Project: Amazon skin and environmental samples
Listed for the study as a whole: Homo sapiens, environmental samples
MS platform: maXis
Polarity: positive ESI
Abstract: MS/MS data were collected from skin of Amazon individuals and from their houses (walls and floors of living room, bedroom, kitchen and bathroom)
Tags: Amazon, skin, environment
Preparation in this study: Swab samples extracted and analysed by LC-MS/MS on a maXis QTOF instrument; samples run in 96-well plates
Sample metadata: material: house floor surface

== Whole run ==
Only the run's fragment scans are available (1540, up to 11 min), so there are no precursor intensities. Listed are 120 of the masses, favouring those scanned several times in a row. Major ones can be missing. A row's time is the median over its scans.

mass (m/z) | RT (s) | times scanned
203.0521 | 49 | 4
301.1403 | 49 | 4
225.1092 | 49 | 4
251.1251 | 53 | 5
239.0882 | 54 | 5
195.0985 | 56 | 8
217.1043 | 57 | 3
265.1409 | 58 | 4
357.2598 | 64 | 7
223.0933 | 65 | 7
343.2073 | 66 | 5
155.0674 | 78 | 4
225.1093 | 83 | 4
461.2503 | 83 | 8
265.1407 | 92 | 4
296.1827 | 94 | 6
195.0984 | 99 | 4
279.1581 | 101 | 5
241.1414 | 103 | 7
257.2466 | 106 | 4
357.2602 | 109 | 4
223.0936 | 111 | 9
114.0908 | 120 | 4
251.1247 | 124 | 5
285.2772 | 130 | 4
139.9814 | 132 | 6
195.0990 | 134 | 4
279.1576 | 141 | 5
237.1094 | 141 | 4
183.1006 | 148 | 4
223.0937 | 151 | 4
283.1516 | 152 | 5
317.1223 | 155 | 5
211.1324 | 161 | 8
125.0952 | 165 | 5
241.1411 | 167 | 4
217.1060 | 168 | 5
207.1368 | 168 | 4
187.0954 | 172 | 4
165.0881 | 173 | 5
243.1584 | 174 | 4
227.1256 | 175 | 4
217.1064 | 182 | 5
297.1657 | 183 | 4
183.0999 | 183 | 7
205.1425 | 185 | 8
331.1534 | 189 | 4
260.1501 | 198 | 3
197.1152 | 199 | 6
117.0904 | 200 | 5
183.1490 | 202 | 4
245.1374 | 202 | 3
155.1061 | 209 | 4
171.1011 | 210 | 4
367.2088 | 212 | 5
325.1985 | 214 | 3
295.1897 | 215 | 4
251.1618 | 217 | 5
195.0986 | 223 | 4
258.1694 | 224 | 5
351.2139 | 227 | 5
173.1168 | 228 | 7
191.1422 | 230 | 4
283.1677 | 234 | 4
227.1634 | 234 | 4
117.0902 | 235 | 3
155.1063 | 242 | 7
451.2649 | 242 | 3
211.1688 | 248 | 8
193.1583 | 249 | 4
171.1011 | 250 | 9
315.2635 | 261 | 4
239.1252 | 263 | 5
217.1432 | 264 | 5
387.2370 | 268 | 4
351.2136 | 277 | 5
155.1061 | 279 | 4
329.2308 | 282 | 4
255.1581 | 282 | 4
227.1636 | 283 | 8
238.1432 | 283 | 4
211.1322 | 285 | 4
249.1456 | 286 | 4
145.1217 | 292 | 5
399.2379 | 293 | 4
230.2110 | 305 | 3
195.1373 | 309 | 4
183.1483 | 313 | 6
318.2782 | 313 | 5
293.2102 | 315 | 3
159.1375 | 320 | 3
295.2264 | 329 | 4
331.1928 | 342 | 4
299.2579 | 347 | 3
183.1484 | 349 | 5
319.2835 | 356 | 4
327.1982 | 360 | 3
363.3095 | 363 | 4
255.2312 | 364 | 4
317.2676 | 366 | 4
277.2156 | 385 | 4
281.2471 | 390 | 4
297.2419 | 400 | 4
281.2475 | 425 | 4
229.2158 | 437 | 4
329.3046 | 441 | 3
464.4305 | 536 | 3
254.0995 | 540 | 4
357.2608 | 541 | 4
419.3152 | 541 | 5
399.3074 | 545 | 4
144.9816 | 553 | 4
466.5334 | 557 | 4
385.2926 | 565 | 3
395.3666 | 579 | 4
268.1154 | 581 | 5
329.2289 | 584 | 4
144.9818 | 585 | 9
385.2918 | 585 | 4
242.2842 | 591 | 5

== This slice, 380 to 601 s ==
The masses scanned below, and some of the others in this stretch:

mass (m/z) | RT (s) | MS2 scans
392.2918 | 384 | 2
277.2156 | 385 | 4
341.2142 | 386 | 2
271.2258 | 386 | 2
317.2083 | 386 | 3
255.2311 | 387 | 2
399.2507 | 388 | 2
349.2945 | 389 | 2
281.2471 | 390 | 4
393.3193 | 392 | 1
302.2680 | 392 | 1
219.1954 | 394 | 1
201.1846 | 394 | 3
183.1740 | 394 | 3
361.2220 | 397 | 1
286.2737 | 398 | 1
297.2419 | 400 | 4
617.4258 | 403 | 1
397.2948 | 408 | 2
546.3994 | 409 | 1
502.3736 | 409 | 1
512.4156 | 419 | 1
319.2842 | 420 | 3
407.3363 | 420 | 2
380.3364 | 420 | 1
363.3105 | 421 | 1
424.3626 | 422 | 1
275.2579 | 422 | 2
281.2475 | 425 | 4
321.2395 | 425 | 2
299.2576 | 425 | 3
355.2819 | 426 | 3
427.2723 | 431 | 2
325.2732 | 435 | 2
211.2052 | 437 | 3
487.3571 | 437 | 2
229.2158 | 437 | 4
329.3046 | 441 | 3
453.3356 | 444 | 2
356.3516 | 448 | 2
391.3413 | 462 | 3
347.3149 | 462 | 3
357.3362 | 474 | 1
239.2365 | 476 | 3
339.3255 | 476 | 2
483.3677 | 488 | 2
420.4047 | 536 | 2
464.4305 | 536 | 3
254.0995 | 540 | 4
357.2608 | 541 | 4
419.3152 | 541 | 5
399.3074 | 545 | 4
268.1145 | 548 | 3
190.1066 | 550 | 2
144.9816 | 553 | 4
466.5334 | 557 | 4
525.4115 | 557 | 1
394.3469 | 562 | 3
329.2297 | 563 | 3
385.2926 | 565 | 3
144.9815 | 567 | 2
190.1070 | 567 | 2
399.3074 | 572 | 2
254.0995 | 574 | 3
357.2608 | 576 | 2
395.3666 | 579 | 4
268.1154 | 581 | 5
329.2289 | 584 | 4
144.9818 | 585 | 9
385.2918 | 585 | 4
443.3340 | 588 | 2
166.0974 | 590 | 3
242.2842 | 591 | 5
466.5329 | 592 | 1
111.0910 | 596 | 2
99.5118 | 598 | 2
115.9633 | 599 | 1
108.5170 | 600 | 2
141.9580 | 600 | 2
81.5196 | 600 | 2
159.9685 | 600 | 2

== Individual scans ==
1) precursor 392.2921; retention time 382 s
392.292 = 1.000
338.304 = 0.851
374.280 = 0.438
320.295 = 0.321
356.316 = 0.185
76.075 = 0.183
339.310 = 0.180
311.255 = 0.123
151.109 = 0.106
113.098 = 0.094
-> Mass differences fit H2O to 374.280, HCl to 356.316. Formula: undetermined. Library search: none.

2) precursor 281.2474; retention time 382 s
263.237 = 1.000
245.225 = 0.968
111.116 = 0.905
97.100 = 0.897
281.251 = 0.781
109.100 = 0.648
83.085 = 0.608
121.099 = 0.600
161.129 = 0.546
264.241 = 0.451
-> Mass differences fit H2O to 263.237, 2 H2O to 245.225. Low-mass fragments fit 109.100 C8H13+, 97.100 C7H13+, 83.085 C6H11+. Formula: undetermined. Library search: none.

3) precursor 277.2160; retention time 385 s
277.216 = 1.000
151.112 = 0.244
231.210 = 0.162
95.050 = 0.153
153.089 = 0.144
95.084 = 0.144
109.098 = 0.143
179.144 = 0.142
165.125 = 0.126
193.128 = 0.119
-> Composition C18H29O2+; not identified further.

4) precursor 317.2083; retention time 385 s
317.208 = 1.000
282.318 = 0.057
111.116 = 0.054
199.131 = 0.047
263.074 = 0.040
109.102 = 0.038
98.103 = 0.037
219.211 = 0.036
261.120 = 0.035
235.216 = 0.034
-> Composition C18H30NaO3+; not identified further. Another ion of the same compound would help confirm this.

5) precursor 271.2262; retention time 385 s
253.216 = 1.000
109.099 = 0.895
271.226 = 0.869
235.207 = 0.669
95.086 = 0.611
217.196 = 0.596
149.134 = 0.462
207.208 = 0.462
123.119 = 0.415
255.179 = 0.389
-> Best ion formula, uncertain: C16H31O3+.

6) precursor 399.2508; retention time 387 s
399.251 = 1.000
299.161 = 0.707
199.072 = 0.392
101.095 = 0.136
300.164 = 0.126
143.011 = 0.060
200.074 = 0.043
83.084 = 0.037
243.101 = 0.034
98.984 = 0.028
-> Level 3: C18H39O7P | [M+H]+ | Tri(butoxyethyl)phosphate or isomer | CCCCOCCOP(=O)(OCCOCCCC)OCCOCCCC. Class: Organic acids and derivatives > Organic phosphoric acids and derivatives.
Fragment ions: 98.984 H4O4P+ | 101.095 C6H13O+ | 143.011 C2H8O5P+ | 199.072 C6H16O5P+ | 243.101 C8H20O6P+ | 299.161 C12H28O6P+ | 399.251 C18H40O7P+ (precursor)

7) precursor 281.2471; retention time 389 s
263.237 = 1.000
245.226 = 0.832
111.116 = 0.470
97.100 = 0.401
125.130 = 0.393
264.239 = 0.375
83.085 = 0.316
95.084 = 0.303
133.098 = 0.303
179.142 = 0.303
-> Composition C18H33O2+; not identified further. Class: Fatty Acyls.
Fragment ions: 83.085 C6H11+ | 97.100 C7H13+ | 111.116 C8H15+ | 179.142 C12H19O+ | 245.226 C18H29+ (2 H2O lost) | 263.237 C18H31O+ (H2O lost)

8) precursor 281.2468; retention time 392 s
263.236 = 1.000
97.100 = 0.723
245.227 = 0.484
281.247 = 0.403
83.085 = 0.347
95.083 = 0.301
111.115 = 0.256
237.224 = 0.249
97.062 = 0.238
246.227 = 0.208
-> Composition C18H33O2+; not identified further. A better scan would help confirm this.

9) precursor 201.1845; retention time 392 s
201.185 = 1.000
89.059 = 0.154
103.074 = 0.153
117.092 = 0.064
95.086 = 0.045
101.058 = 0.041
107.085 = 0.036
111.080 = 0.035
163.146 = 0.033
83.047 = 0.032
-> Likely formula C12H24O2 ([M+H]+, ion C12H25O2+). Class: Fatty Acyls.
Fragment ions: 95.086 C7H11+ | 103.074 C5H11O2+ (C7H14 lost) | 107.085 C8H11+ | 117.092 C6H13O2+ (C6H12 lost) | 201.185 C12H25O2+ (precursor)

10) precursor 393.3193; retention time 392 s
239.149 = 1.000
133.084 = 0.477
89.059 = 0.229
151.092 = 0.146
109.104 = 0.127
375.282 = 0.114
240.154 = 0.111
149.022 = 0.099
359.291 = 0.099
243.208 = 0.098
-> Likely formula C21H44O6 ([M+H]+, ion C21H45O6+). Class: Organooxygen compounds. A better scan would help confirm this.
Fragment ions: 239.149 C10H23O6+
Chance of each structure for C21H44O6 [M+H]+: 2-[2-[2-[2-(2-undecoxyethoxy)ethoxy]ethoxy]ethoxy]ethanol, CCCCCCCCCCCOCCOCCOCCOCCOCCO (14%) | CCCCCCCCCC(C)OCCOCCOCCOCCOCCO (10%) | none of these (76%)

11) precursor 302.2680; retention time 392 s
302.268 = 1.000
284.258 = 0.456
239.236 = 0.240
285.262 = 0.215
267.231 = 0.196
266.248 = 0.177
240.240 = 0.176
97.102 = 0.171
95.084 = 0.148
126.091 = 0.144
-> Best ion formula, uncertain: C17H36NO3+.

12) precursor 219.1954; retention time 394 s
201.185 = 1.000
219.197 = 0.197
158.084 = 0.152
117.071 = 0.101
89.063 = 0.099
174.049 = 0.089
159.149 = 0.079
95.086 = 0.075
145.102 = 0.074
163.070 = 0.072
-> Likely formula C12H26O3 ([M+H]+, ion C12H27O3+).
Fragment ions: 95.086 C7H11+ | 201.185 C12H25O2+ (H2O lost) | 219.197 C12H27O3+ (precursor)
Chance of each structure for C12H26O3 [M+H]+: 8,8-Dimethoxy-2,6-dimethyl-2-octanol, COC(CC(C)CCCC(C)(C)O)OC (39%) | none of these (61%)

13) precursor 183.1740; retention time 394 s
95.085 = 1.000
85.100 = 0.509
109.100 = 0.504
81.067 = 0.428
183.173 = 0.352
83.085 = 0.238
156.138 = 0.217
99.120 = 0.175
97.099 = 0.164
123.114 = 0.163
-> Likely formula C12H22O ([M+H]+, ion C12H23O+). A better scan would help confirm this.
Fragment ions: 83.085 C6H11+ | 85.100 C6H13+ (C6H10O lost) | 95.085 C7H11+ (C5H12O lost) | 109.100 C8H13+ (C4H10O lost) | 183.173 C12H23O+ (precursor)
Chance of each structure for C12H22O [M+H]+: Geosmin, CC1CCCC2(C)CCCCC12O (17%) | 8,8a-Dimethyl-2,3,4,4a,5,6,7,8-octahydro-1H-naphthalen-1-ol, CC1CCCC2CCCC(O)C12C (6%) | CC1CCCCC12CCCC2CO (in silico) (3%) | none of these (74%)

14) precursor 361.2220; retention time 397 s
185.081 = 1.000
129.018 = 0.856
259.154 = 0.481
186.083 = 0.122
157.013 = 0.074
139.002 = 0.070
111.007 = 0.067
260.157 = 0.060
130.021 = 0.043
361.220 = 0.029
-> C18H32O7, seen as [M+H]+. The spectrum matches Tributyl citrate, CCCCOC(=O)CC(O)(CC(=O)OCCCC)C(=O)OCCCC (MSI level 2). Compound class: Organic acids and derivatives > Carboxylic acids and derivatives.
Fragment ions: 111.007 C5H3O3+ | 129.018 C5H5O4+ | 157.013 C6H5O5+ | 185.081 C9H13O4+ | 259.154 C13H23O5+ | 361.220 C18H33O7+ (precursor)

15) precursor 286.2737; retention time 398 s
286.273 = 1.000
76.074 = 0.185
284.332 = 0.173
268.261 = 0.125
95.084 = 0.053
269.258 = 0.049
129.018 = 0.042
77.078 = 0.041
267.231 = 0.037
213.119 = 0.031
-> Best ion formula, uncertain: C17H36NO2+.

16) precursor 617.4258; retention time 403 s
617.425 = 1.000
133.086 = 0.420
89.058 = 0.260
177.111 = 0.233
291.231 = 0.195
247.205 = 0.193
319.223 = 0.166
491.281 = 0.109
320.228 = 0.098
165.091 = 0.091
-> Likely Nonoxynol-9, CCCCCCCCCc1ccc(OCCOCCOCCOCCOCCOCCOCCOCCOCCO)cc1 or a close isomer (C33H60O10, [M+H]+).
Fragment ions: 133.086 C6H13O3+ | 165.091 C10H13O2+ | 177.111 C8H17O4+ | 247.205 C17H27O+ | 291.231 C19H31O2+ | 617.425 C33H61O10+ (precursor)
Chance of each structure for C33H60O10 [M+H]+: Nonoxynol-9, CCCCCCCCCc1ccc(OCCOCCOCCOCCOCCOCCOCCOCCOCCO)cc1 (36%) | CCC(C)CC(C)(CC)c1ccc(OCCOCCOCCOCCOCCOCCOCCOCCOCCO)cc1 (13%) | CCC(C)CCC(CC)c1ccc(OCCOCCOCCOCCOCCOCCOCCOCCOCCO)cc1 (9%) | CCCCCCC(C)(C)c1ccc(OCCOCCOCCOCCOCCOCCOCCOCCOCCO)cc1 (6%) | none of these (36%)

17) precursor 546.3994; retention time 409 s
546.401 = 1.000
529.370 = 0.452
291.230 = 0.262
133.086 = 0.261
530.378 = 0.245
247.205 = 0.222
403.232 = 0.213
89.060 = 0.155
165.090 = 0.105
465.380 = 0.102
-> Composition C29H56NO8+; not identified further.
Fragment ions: 165.090 C10H13O2+ | 247.205 C17H27O+ | 291.230 C19H31O2+ | 403.232 C20H35O8+ | 465.380 C25H53O7+ (C4H3NO lost) | 546.401 C29H56NO8+ (precursor)

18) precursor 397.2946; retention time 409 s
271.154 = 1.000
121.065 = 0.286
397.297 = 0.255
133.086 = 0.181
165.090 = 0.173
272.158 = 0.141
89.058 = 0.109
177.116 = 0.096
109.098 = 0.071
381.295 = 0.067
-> Best ion formula, uncertain: C23H41O5+.
Fragment ions: 121.065 C8H9O+ | 271.154 C14H23O5+ | 397.297 C23H41O5+ (precursor)

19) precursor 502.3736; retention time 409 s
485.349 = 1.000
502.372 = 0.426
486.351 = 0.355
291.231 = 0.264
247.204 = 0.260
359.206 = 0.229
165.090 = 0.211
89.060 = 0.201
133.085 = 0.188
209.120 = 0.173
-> Best ion formula, uncertain: C27H52NO7+.
Fragment ions: 165.090 C10H13O2+ | 209.120 C15H15N+• | 247.204 C17H27O+ | 359.206 C18H31O7+ | 485.349 C27H49O7+ (NH3 lost) | 502.372 C27H52NO7+ (precursor)
Chance of each structure for C27H48O7 [M+NH4]+: CCCCCCCCCc1ccc(OCCOCCOCCOCCOCCOCCO)cc1 (38%) | CCCCCCCCCc1ccccc1OCCOCCOCCOCCOCCOCCO (28%) | none of these (34%)

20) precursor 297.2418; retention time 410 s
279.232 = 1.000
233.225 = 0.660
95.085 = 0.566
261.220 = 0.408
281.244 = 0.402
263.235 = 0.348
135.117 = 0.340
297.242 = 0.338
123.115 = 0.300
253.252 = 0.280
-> Composition C18H33O3+; not identified further.

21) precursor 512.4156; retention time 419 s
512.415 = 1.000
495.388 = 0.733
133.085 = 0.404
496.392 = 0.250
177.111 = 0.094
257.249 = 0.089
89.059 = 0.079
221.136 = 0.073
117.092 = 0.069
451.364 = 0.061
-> Best ion formula, uncertain: C26H58NO8+. A better scan would help confirm this.
Fragment ions: 117.092 C6H13O2+ | 133.085 C6H13O3+ | 177.111 C8H17O4+ | 451.364 C24H51O7+ (C2H7NO lost) | 495.388 C26H55O8+ (NH3 lost) | 512.415 C26H58NO8+ (precursor)
Chance of each structure for C26H54O8 [M+NH4]+: Dodecylheptaglycol, CCCCCCCCCCCCOCCOCCOCCOCCOCCOCCOCCO (27%) | none of these (73%)

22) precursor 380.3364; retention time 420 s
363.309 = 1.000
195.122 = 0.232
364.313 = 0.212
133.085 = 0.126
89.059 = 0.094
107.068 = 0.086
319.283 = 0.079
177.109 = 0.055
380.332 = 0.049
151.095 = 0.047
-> Tentatively 3,6,9,12-Tetraoxatetracosan-1-ol, CCCCCCCCCCCCOCCOCCOCCOCCO or a related isomer (C20H42O5, [M+NH4]+). A better scan would help confirm this.
Fragment ions: 195.122 C8H19O5+ | 319.283 C18H39O4+ (C2H7NO lost) | 363.309 C20H43O5+ (NH3 lost)

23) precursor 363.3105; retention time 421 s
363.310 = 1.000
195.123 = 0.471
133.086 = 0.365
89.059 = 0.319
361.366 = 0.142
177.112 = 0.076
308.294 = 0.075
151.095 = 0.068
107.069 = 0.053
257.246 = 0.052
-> Comes out with scan 22, and the two masses fit one molecule, C20H42O5, as [M+NH4]+ there and [M+H]+ here. Tentatively 3,6,9,12-Tetraoxatetracosan-1-ol, CCCCCCCCCCCCOCCOCCOCCOCCO or a related isomer (C20H42O5, [M+H]+). A better scan would help confirm this.
Fragment ions: 195.123 C8H19O5+ | 363.310 C20H43O5+ (precursor)
Chance of each structure for C20H42O5 [M+H]+: 3,6,9,12-Tetraoxatetracosan-1-ol, CCCCCCCCCCCCOCCOCCOCCOCCO (35%) | 2-[2-[2-[2-(3-methylundecoxy)ethoxy]ethoxy]ethoxy]ethanol, CCCCCCCCC(C)CCOCCOCCOCCOCCO (4%) | 2-[2-[2-[2-(4-methylundecoxy)ethoxy]ethoxy]ethoxy]ethanol, CCCCCCCC(C)CCCOCCOCCOCCOCCO (3%) | 2-[2-[2-[2-(2-methylundecoxy)ethoxy]ethoxy]ethoxy]ethanol, CCCCCCCCCC(C)COCCOCCOCCOCCO (3%) | 2-[2-[2-[2-(3-ethyldecoxy)ethoxy]ethoxy]ethoxy]ethanol, CCCCCCCC(CC)CCOCCOCCOCCOCCO (3%) | none of these (52%)

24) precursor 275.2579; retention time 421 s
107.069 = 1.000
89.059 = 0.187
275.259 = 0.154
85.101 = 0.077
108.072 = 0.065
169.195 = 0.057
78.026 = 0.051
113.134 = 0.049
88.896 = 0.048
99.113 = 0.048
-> Best ion formula, uncertain: C16H35O3+. A better scan would help confirm this.

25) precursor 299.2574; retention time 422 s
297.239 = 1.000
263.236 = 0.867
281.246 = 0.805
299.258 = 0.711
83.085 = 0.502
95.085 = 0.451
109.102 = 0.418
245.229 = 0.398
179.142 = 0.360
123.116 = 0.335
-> Composition C18H35O3+; not identified further. A better scan would help confirm this.

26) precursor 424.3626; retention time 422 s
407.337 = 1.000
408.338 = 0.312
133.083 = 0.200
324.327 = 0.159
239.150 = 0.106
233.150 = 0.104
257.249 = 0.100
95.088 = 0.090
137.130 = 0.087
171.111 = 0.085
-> Tentatively Laureth-5, CCCCCCCCCCCCOCCOCCOCCOCCOCCO or a related isomer (C22H46O6, [M+NH4]+).
Fragment ions: 239.150 C10H23O6+ | 324.327 C21H42NO+ | 407.337 C22H47O6+ (NH3 lost)

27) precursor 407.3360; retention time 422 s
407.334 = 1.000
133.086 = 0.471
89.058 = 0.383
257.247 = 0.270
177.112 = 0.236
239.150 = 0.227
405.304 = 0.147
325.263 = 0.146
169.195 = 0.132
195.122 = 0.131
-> Appears at about the same time as scan 26, and the two masses fit one molecule, C22H46O6, as [M+NH4]+ there and [M+H]+ here. Tentatively Laureth-5, CCCCCCCCCCCCOCCOCCOCCOCCOCCO or a related isomer (C22H46O6, [M+H]+).

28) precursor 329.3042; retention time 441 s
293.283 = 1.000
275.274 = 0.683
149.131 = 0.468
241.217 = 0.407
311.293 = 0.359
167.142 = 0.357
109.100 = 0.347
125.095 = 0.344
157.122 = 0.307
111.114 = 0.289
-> Likely formula C20H40O3 ([M+H]+, ion C20H41O3+).
Fragment ions: 157.122 C9H17O2+ | 167.142 C11H19O+ | 241.217 C15H29O2+ (C5H12O lost) | 275.274 C20H35+ (3 H2O lost) | 293.283 C20H37O+ (2 H2O lost) | 311.293 C20H39O2+ (H2O lost)

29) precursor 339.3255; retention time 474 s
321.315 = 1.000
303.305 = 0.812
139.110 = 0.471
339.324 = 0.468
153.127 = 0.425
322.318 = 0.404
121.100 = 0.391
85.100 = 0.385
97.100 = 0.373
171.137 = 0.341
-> Composition C22H43O2+; not identified further. Class: Fatty Acyls.
Fragment ions: 85.100 C6H13+ | 153.127 C10H17O+ | 171.137 C10H19O2+ | 303.305 C22H39+ (2 H2O lost) | 321.315 C22H41O+ (H2O lost) | 339.324 C22H43O2+ (precursor)

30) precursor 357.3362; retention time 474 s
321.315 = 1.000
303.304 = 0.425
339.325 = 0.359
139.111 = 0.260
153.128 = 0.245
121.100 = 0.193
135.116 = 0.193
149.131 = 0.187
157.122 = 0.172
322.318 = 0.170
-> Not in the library, but it fragments like FA 22:1 offset by +18.0106 = +H2O. (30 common, 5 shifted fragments) That gives C22H45O3+. The link is tentative.
Fragment ions: 135.116 C10H15+ | 139.111 C9H15O+ | 153.128 C10H17O+ | 157.122 C9H17O2+ | 303.304 C22H39+ (3 H2O lost) | 321.315 C22H41O+ (2 H2O lost) | 339.325 C22H43O2+ (H2O lost)

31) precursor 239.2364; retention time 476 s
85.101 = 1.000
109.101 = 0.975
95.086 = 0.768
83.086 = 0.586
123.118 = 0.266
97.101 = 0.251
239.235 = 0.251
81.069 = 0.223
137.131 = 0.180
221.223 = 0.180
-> Composition C16H31O+; not identified further. Class: Fatty Acyls.
Fragment ions: 81.069 C6H9+ | 83.086 C6H11+ | 85.101 C6H13+ | 95.086 C7H11+ | 97.101 C7H13+ | 109.101 C8H13+ | 123.118 C9H15+ | 239.235 C16H31O+ (precursor)

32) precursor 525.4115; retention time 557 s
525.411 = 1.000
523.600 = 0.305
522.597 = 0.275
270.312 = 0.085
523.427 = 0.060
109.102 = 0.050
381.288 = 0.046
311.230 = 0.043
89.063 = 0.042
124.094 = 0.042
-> Low-mass fragments fit 109.102 C8H13+. Formula: undetermined. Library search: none.

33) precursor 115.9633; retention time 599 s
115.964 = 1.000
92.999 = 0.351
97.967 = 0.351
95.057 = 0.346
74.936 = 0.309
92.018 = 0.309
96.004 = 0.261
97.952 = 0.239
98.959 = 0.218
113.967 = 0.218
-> Mass differences fit H2O to 97.952. Formula: undetermined. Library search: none.

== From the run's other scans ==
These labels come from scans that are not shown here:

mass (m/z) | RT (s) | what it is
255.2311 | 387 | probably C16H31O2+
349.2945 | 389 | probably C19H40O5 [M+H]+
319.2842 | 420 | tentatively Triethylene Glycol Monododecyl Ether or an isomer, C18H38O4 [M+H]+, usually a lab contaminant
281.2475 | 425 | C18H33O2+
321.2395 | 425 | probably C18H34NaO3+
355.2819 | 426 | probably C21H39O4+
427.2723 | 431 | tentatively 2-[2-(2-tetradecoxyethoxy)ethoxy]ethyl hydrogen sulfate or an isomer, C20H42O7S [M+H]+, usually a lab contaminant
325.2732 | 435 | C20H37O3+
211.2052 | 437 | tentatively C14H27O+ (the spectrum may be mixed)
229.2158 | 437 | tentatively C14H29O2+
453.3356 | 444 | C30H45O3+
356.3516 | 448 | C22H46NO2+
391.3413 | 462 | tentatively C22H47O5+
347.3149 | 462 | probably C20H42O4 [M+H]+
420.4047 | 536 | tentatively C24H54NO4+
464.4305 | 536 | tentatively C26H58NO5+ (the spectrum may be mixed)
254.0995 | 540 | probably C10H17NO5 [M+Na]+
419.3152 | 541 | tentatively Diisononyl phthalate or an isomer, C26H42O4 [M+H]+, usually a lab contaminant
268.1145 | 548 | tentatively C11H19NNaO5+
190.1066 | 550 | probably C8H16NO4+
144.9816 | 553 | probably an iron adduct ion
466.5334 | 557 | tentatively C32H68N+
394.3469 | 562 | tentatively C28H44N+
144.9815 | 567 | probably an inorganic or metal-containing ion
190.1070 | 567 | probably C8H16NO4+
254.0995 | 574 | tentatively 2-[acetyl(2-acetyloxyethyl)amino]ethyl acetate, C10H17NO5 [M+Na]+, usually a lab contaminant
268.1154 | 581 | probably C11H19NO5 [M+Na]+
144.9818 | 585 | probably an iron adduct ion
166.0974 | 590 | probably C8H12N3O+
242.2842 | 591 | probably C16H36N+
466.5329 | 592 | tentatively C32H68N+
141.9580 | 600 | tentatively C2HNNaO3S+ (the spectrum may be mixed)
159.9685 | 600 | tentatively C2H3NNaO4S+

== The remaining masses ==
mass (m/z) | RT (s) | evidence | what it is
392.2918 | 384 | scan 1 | unlabelled
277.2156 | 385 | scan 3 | probably C18H29O2+
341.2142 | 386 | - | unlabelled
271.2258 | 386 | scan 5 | tentatively C16H31O3+
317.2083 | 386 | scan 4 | probably C18H30NaO3+
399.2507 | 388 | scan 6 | tentatively Tri(butoxyethyl)phosphate or an isomer, C18H39O7P [M+H]+, usually a lab contaminant
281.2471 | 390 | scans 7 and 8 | C18H33O2+
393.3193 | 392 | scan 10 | probably C21H44O6 [M+H]+
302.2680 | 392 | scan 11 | tentatively C17H36NO3+
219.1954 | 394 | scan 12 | probably C12H26O3 [M+H]+
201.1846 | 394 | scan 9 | probably C12H24O2 [M+H]+
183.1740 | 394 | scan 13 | probably C12H22O [M+H]+
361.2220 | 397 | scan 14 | putatively Tributyl citrate, C18H32O7 [M+H]+, usually a lab contaminant
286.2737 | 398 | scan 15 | tentatively C17H36NO2+
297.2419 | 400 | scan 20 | probably C18H33O3+
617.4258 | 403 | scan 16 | likely Nonoxynol-9 or an isomer, C33H60O10 [M+H]+, usually a lab contaminant
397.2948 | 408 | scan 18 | tentatively C23H41O5+
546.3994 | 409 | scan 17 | C29H56NO8+
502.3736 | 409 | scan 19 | tentatively C27H52NO7+
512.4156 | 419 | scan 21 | tentatively C26H58NO8+
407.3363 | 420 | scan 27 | tentatively Laureth-5 or an isomer, C22H46O6 [M+H]+, usually a lab contaminant
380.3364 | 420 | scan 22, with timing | probably [M+NH4]+ of the molecule that gives 363.3105 (tentatively 3,6,9,12-Tetraoxatetracosan-1-ol or an isomer), usually a lab contaminant
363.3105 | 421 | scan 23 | tentatively 3,6,9,12-Tetraoxatetracosan-1-ol or an isomer, C20H42O5 [M+H]+, usually a lab contaminant
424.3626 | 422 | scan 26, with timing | probably [M+NH4]+ of the molecule that gives 407.3363 (tentatively Laureth-5 or an isomer), usually a lab contaminant
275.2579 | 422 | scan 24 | tentatively C16H35O3+
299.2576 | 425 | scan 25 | probably C18H35O3+
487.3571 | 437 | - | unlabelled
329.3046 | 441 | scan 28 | probably C20H40O3 [M+H]+
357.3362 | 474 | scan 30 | C22H45O3+
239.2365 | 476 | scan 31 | C16H31O+
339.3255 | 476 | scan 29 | C22H43O2+
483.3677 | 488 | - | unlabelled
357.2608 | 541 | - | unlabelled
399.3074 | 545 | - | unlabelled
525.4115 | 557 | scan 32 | unlabelled
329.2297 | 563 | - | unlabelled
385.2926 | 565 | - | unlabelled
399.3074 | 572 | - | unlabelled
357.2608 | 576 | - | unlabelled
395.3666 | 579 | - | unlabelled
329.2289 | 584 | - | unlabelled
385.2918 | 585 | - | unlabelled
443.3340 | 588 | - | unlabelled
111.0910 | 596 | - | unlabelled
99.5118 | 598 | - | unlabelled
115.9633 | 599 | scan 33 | unlabelled
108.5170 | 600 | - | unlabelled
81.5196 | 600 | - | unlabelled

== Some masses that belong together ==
- At 420 s, 2 masses probably come from one molecule, tentatively Laureth-5 or an isomer (C22H46O6), usually a lab contaminant: 407.3363 [M+H]+ and 424.3626 [M+NH4]+.
- At 421 s, 2 masses probably come from one molecule, tentatively 3,6,9,12-Tetraoxatetracosan-1-ol or an isomer (C20H42O5), usually a lab contaminant: 363.3105 [M+H]+ and 380.3364 [M+NH4]+.